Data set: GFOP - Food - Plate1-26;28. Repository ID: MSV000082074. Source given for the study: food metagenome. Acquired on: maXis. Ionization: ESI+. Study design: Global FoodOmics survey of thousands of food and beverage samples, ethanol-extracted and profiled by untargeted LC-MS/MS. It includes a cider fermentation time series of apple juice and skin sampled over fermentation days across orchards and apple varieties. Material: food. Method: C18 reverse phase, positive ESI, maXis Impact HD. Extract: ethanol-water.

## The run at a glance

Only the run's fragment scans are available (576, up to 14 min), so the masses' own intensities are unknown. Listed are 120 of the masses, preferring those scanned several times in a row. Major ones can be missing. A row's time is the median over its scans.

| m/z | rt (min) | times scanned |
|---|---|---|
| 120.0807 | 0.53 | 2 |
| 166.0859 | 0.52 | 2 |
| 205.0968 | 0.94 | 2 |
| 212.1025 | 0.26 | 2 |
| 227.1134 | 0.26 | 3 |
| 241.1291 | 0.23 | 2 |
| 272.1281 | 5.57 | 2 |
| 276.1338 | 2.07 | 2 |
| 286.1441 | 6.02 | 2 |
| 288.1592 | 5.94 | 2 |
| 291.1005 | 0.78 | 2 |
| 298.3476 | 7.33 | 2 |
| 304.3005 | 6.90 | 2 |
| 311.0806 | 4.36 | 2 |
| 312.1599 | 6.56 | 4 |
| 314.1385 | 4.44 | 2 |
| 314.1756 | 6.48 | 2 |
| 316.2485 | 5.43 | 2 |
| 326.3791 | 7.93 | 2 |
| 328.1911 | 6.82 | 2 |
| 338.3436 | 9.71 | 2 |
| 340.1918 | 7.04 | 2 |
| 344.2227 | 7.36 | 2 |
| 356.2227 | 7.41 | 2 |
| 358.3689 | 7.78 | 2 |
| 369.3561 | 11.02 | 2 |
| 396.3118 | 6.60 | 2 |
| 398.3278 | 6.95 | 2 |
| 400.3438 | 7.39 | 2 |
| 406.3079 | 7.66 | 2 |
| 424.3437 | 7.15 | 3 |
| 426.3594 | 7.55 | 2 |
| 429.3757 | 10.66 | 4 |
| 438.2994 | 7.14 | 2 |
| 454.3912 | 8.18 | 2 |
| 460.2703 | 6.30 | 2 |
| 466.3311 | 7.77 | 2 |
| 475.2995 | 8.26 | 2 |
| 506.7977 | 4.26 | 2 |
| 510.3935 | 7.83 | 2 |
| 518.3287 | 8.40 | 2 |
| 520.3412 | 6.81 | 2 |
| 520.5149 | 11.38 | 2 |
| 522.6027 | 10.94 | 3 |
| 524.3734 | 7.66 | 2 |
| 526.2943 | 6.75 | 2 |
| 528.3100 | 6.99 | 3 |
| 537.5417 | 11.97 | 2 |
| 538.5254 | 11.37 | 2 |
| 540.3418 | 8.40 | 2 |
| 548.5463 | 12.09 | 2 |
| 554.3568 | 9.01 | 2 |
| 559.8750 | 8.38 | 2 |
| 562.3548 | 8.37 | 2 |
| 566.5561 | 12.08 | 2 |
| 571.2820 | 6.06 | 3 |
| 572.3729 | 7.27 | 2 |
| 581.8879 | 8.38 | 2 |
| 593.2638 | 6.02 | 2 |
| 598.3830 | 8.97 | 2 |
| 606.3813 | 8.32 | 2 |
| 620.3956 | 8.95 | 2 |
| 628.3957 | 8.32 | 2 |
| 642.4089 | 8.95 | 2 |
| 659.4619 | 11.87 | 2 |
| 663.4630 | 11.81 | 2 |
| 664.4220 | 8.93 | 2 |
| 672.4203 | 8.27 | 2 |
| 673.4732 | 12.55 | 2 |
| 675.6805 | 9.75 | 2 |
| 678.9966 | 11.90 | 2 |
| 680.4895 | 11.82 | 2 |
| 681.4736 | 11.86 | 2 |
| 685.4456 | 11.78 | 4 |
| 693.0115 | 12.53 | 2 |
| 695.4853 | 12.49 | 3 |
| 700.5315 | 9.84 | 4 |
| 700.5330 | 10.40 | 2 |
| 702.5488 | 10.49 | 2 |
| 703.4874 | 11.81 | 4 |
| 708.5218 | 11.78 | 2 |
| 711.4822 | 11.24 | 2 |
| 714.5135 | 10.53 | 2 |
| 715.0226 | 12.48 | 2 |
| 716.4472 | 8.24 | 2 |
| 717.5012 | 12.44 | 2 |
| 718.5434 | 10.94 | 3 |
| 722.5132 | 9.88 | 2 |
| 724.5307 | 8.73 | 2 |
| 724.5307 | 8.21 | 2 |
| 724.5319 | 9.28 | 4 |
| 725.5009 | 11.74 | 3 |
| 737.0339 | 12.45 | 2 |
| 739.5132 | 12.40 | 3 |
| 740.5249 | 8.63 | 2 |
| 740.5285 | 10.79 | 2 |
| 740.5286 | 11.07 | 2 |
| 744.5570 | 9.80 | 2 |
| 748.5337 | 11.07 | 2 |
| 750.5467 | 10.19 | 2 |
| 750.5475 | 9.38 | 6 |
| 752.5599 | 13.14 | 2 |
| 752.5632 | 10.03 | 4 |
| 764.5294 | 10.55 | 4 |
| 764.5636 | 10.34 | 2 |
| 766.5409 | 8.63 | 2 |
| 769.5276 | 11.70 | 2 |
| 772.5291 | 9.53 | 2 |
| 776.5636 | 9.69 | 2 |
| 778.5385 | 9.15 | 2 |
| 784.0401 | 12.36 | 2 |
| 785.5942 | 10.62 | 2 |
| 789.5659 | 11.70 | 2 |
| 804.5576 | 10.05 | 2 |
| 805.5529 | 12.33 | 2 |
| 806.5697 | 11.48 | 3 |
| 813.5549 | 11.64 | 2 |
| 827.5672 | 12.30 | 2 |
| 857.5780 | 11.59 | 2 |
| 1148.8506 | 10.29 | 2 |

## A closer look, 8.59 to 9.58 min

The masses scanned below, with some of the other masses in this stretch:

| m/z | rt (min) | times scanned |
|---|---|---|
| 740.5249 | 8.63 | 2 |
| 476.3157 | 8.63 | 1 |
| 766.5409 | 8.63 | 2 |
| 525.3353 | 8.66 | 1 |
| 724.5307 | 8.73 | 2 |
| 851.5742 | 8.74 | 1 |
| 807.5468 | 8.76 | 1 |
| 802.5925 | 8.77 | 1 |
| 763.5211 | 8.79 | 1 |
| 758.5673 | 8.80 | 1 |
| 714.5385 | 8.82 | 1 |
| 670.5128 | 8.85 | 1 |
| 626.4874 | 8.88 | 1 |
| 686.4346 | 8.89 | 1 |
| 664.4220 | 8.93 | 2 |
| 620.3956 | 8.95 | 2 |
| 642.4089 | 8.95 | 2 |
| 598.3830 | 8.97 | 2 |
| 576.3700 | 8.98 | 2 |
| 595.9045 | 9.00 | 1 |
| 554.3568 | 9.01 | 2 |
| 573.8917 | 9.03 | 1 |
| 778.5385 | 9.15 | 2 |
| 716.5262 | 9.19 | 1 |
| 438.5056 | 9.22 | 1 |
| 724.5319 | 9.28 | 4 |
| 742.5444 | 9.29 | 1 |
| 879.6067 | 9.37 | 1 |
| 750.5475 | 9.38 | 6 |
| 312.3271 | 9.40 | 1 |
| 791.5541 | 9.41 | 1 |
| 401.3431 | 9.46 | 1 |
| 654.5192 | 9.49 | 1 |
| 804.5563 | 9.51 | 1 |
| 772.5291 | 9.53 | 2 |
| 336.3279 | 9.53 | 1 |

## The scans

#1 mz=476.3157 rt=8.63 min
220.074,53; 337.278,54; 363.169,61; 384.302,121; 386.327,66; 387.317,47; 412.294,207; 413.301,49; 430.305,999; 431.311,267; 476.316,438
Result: Best ion formula, uncertain: C31H42NO3+. A better scan would help confirm this.

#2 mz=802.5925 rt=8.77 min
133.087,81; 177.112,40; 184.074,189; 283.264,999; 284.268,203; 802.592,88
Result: Peaks explained: 283.264 C18H35O2+, 177.112 C8H17O4+, 133.087 C6H13O3+. [M+NH4]+ of C40H80O14; probably CCCCCCCCCCCCCCCC(=O)OCCOCCOCCOCCOCCOCCOCCOCCOCCOCCOCCOCCO or a near isomer. (p = 0.71)

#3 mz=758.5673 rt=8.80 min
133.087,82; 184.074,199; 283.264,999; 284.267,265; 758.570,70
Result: [M+NH4]+ of C38H76O13; probably CCCCCCCCCCCCCCCC(=O)OCCOCCOCCOCCOCCOCCOCCOCCOCCOCCOCCO or a near isomer. (p = 0.71)

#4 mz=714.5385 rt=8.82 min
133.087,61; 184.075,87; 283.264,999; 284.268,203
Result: [M+NH4]+ of C36H72O12; probably CCCCCCCCCCCCCCCC(=O)OCCOCCOCCOCCOCCOCCOCCOCCOCCOCCO or a near isomer. (p = 0.74) Class: Fatty Acyls.

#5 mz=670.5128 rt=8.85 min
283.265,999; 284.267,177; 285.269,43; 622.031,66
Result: [M+NH4]+ of C34H68O11; probably CCCCCCCCCCCCCCCC(=O)OCCOCCOCCOCCOCCOCCOCCOCCOCCO or a near isomer. (p = 0.70) Class: Fatty Acyls.

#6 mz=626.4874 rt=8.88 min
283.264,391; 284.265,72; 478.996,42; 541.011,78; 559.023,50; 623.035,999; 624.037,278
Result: Composition C32H68NO10+; not identified further. Some main peaks are unassigned, so the spectrum may be mixed.

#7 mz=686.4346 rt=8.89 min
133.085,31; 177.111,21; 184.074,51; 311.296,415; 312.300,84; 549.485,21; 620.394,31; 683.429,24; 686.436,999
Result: Formula candidates: C32H64NO14+ 0.30. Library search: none.

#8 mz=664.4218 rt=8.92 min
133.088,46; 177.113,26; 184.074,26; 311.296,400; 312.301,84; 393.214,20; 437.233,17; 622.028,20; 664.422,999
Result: Formula candidates: C40H58NO7+ 0.10; C33H63NO10P+ 0.10. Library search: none.

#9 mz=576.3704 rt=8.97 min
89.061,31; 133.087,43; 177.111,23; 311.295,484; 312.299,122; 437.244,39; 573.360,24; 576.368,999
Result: Fragments with one fitting formula: 89.061 C4H9O2+. Formula candidates: C36H50NO5+ 0.28. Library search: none.

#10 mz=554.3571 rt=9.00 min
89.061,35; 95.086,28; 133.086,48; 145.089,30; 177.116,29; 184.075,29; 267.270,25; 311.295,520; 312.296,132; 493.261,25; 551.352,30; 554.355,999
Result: Fragments with one fitting formula: 95.086 C7H11+, 89.061 C4H9O2+. No formula scored well. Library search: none.

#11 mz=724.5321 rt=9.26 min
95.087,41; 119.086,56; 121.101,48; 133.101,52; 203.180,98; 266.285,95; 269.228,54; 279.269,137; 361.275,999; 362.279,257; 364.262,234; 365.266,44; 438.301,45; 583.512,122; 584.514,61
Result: Losses from the precursor: C2H8NO4P to 583.512. Tentatively the lipid PE O-36:5 (C41H74NO7P, [M+H]+). A better scan would help confirm this. (p = 0.51)

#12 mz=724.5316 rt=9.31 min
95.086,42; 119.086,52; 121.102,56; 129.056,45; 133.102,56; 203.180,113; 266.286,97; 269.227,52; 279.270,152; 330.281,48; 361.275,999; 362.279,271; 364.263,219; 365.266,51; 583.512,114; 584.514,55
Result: Losses from the precursor: C2H8NO4P to 583.512. Tentatively the lipid PE O-36:5 (C41H74NO7P, [M+H]+). (p = 0.55)

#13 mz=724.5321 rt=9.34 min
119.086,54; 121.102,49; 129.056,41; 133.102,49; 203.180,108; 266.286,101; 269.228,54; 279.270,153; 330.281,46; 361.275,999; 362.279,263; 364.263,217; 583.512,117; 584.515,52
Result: Losses from the precursor: C2H8NO4P to 583.512. Tentatively the lipid PE O-36:5 (C41H74NO7P, [M+H]+). A better scan would help confirm this. (p = 0.51)

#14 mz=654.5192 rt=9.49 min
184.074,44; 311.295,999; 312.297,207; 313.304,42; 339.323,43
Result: [M+NH4]+ of C34H68O10; probably CCCCCCCCCCCCCCCCCC(=O)OCCOCCOCCOCCOCCOCCOCCOCCO or a near isomer. (p = 0.72)

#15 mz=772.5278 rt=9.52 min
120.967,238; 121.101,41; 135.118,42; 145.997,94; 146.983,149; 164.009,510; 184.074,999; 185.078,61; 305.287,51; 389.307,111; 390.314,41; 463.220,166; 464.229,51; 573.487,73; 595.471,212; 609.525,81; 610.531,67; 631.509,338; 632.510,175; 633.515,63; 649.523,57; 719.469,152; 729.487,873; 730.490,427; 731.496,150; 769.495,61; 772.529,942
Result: Losses from the precursor: C2H8NO4P to 631.509. Fragment formulas: 729.487 C41H71NaO7P+, 389.307 C25H41O3+, 164.009 C2H8NNaO4P+, 145.997 C2H6NNaO3P+. Best ion formula, uncertain: C43H76NNaO7P+. (p = 0.69) Class: Glycerophospholipids.

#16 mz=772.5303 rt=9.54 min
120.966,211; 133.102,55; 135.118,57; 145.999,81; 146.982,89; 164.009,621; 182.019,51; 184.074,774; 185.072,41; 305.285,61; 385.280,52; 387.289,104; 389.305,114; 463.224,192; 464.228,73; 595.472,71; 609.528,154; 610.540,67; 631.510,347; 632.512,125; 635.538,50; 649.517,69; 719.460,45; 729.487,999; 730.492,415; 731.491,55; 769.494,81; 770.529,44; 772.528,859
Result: Losses from the precursor: C2H8NO4P to 631.510. Best ion formula, uncertain: C43H76NNaO7P+. (p = 0.69) Class: Glycerophospholipids.

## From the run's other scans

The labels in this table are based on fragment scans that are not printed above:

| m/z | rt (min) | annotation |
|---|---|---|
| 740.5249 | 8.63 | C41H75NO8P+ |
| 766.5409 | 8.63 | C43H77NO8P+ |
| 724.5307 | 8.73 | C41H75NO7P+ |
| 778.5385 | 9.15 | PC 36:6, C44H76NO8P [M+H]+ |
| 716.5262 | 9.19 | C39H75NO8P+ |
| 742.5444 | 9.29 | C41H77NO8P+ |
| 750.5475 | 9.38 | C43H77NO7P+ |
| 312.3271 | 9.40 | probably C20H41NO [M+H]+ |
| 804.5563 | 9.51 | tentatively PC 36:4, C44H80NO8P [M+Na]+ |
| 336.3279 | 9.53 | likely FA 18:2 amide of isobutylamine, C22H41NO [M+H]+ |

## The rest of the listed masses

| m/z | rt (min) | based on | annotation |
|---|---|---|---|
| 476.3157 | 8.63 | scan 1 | tentatively C31H42NO3+ |
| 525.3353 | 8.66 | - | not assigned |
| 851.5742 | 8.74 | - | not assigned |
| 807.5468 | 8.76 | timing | probably [M+Na]+ of the molecule that gives 802.5925 (C40H80O14), usually a lab contaminant |
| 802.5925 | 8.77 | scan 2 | likely CCCCCCCCCCCCCCCC(=O)OCCOCCOCCOCCOCCOCCOCCOCCOCCOCCOCCOCCO or an isomer, C40H80O14 [M+NH4]+, usually a lab contaminant |
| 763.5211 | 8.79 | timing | probably [M+Na]+ of the molecule that gives 758.5673 (C38H76O13), usually a lab contaminant |
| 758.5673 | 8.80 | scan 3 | likely CCCCCCCCCCCCCCCC(=O)OCCOCCOCCOCCOCCOCCOCCOCCOCCOCCOCCO or an isomer, C38H76O13 [M+NH4]+, usually a lab contaminant |
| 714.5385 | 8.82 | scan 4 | likely CCCCCCCCCCCCCCCC(=O)OCCOCCOCCOCCOCCOCCOCCOCCOCCOCCO or an isomer, C36H72O12 [M+NH4]+, usually a lab contaminant |
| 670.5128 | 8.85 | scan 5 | likely CCCCCCCCCCCCCCCC(=O)OCCOCCOCCOCCOCCOCCOCCOCCOCCO or an isomer, C34H68O11 [M+NH4]+, usually a lab contaminant |
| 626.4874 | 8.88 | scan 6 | probably C32H68NO10+ (the spectrum may be mixed) |
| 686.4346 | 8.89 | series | likely a PEG-type polymer or detergent, one of a series with steps of C2H4O |
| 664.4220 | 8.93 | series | likely a PEG-type polymer or detergent, one of a series with steps of C2H4O |
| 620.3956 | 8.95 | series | likely a PEG-type polymer or detergent, one of a series with steps of C2H4O |
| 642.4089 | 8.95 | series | likely a PEG-type polymer or detergent, one of a series with steps of C2H4O |
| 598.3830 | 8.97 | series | likely a PEG-type polymer or detergent, one of a series with steps of C2H4O |
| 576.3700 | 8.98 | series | likely a PEG-type polymer or detergent, one of a series with steps of C2H4O |
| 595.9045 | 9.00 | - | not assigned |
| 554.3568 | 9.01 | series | likely a PEG-type polymer or detergent, one of a series with steps of C2H4O |
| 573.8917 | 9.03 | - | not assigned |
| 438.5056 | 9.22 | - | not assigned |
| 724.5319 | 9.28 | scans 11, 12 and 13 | tentatively PE O-36:5, C41H74NO7P [M+H]+ |
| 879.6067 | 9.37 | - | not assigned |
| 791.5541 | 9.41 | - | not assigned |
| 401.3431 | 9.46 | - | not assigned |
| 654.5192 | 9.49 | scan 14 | likely CCCCCCCCCCCCCCCCCC(=O)OCCOCCOCCOCCOCCOCCOCCOCCO or an isomer, C34H68O10 [M+NH4]+, usually a lab contaminant |
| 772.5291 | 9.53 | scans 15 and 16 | tentatively C43H76NNaO7P+ |

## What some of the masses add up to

- At 8.77 min, 2 masses probably come from one molecule, likely CCCCCCCCCCCCCCCC(=O)OCCOCCOCCOCCOCCOCCOCCOCCOCCOCCOCCOCCO or an isomer (C40H80O14), usually a lab contaminant: 802.5925 [M+NH4]+ and 807.5468 [M+Na]+.
- At 8.80 min, 2 masses probably come from one molecule, likely CCCCCCCCCCCCCCCC(=O)OCCOCCOCCOCCOCCOCCOCCOCCOCCOCCOCCO or an isomer (C38H76O13), usually a lab contaminant: 758.5673 [M+NH4]+ and 763.5211 [M+Na]+.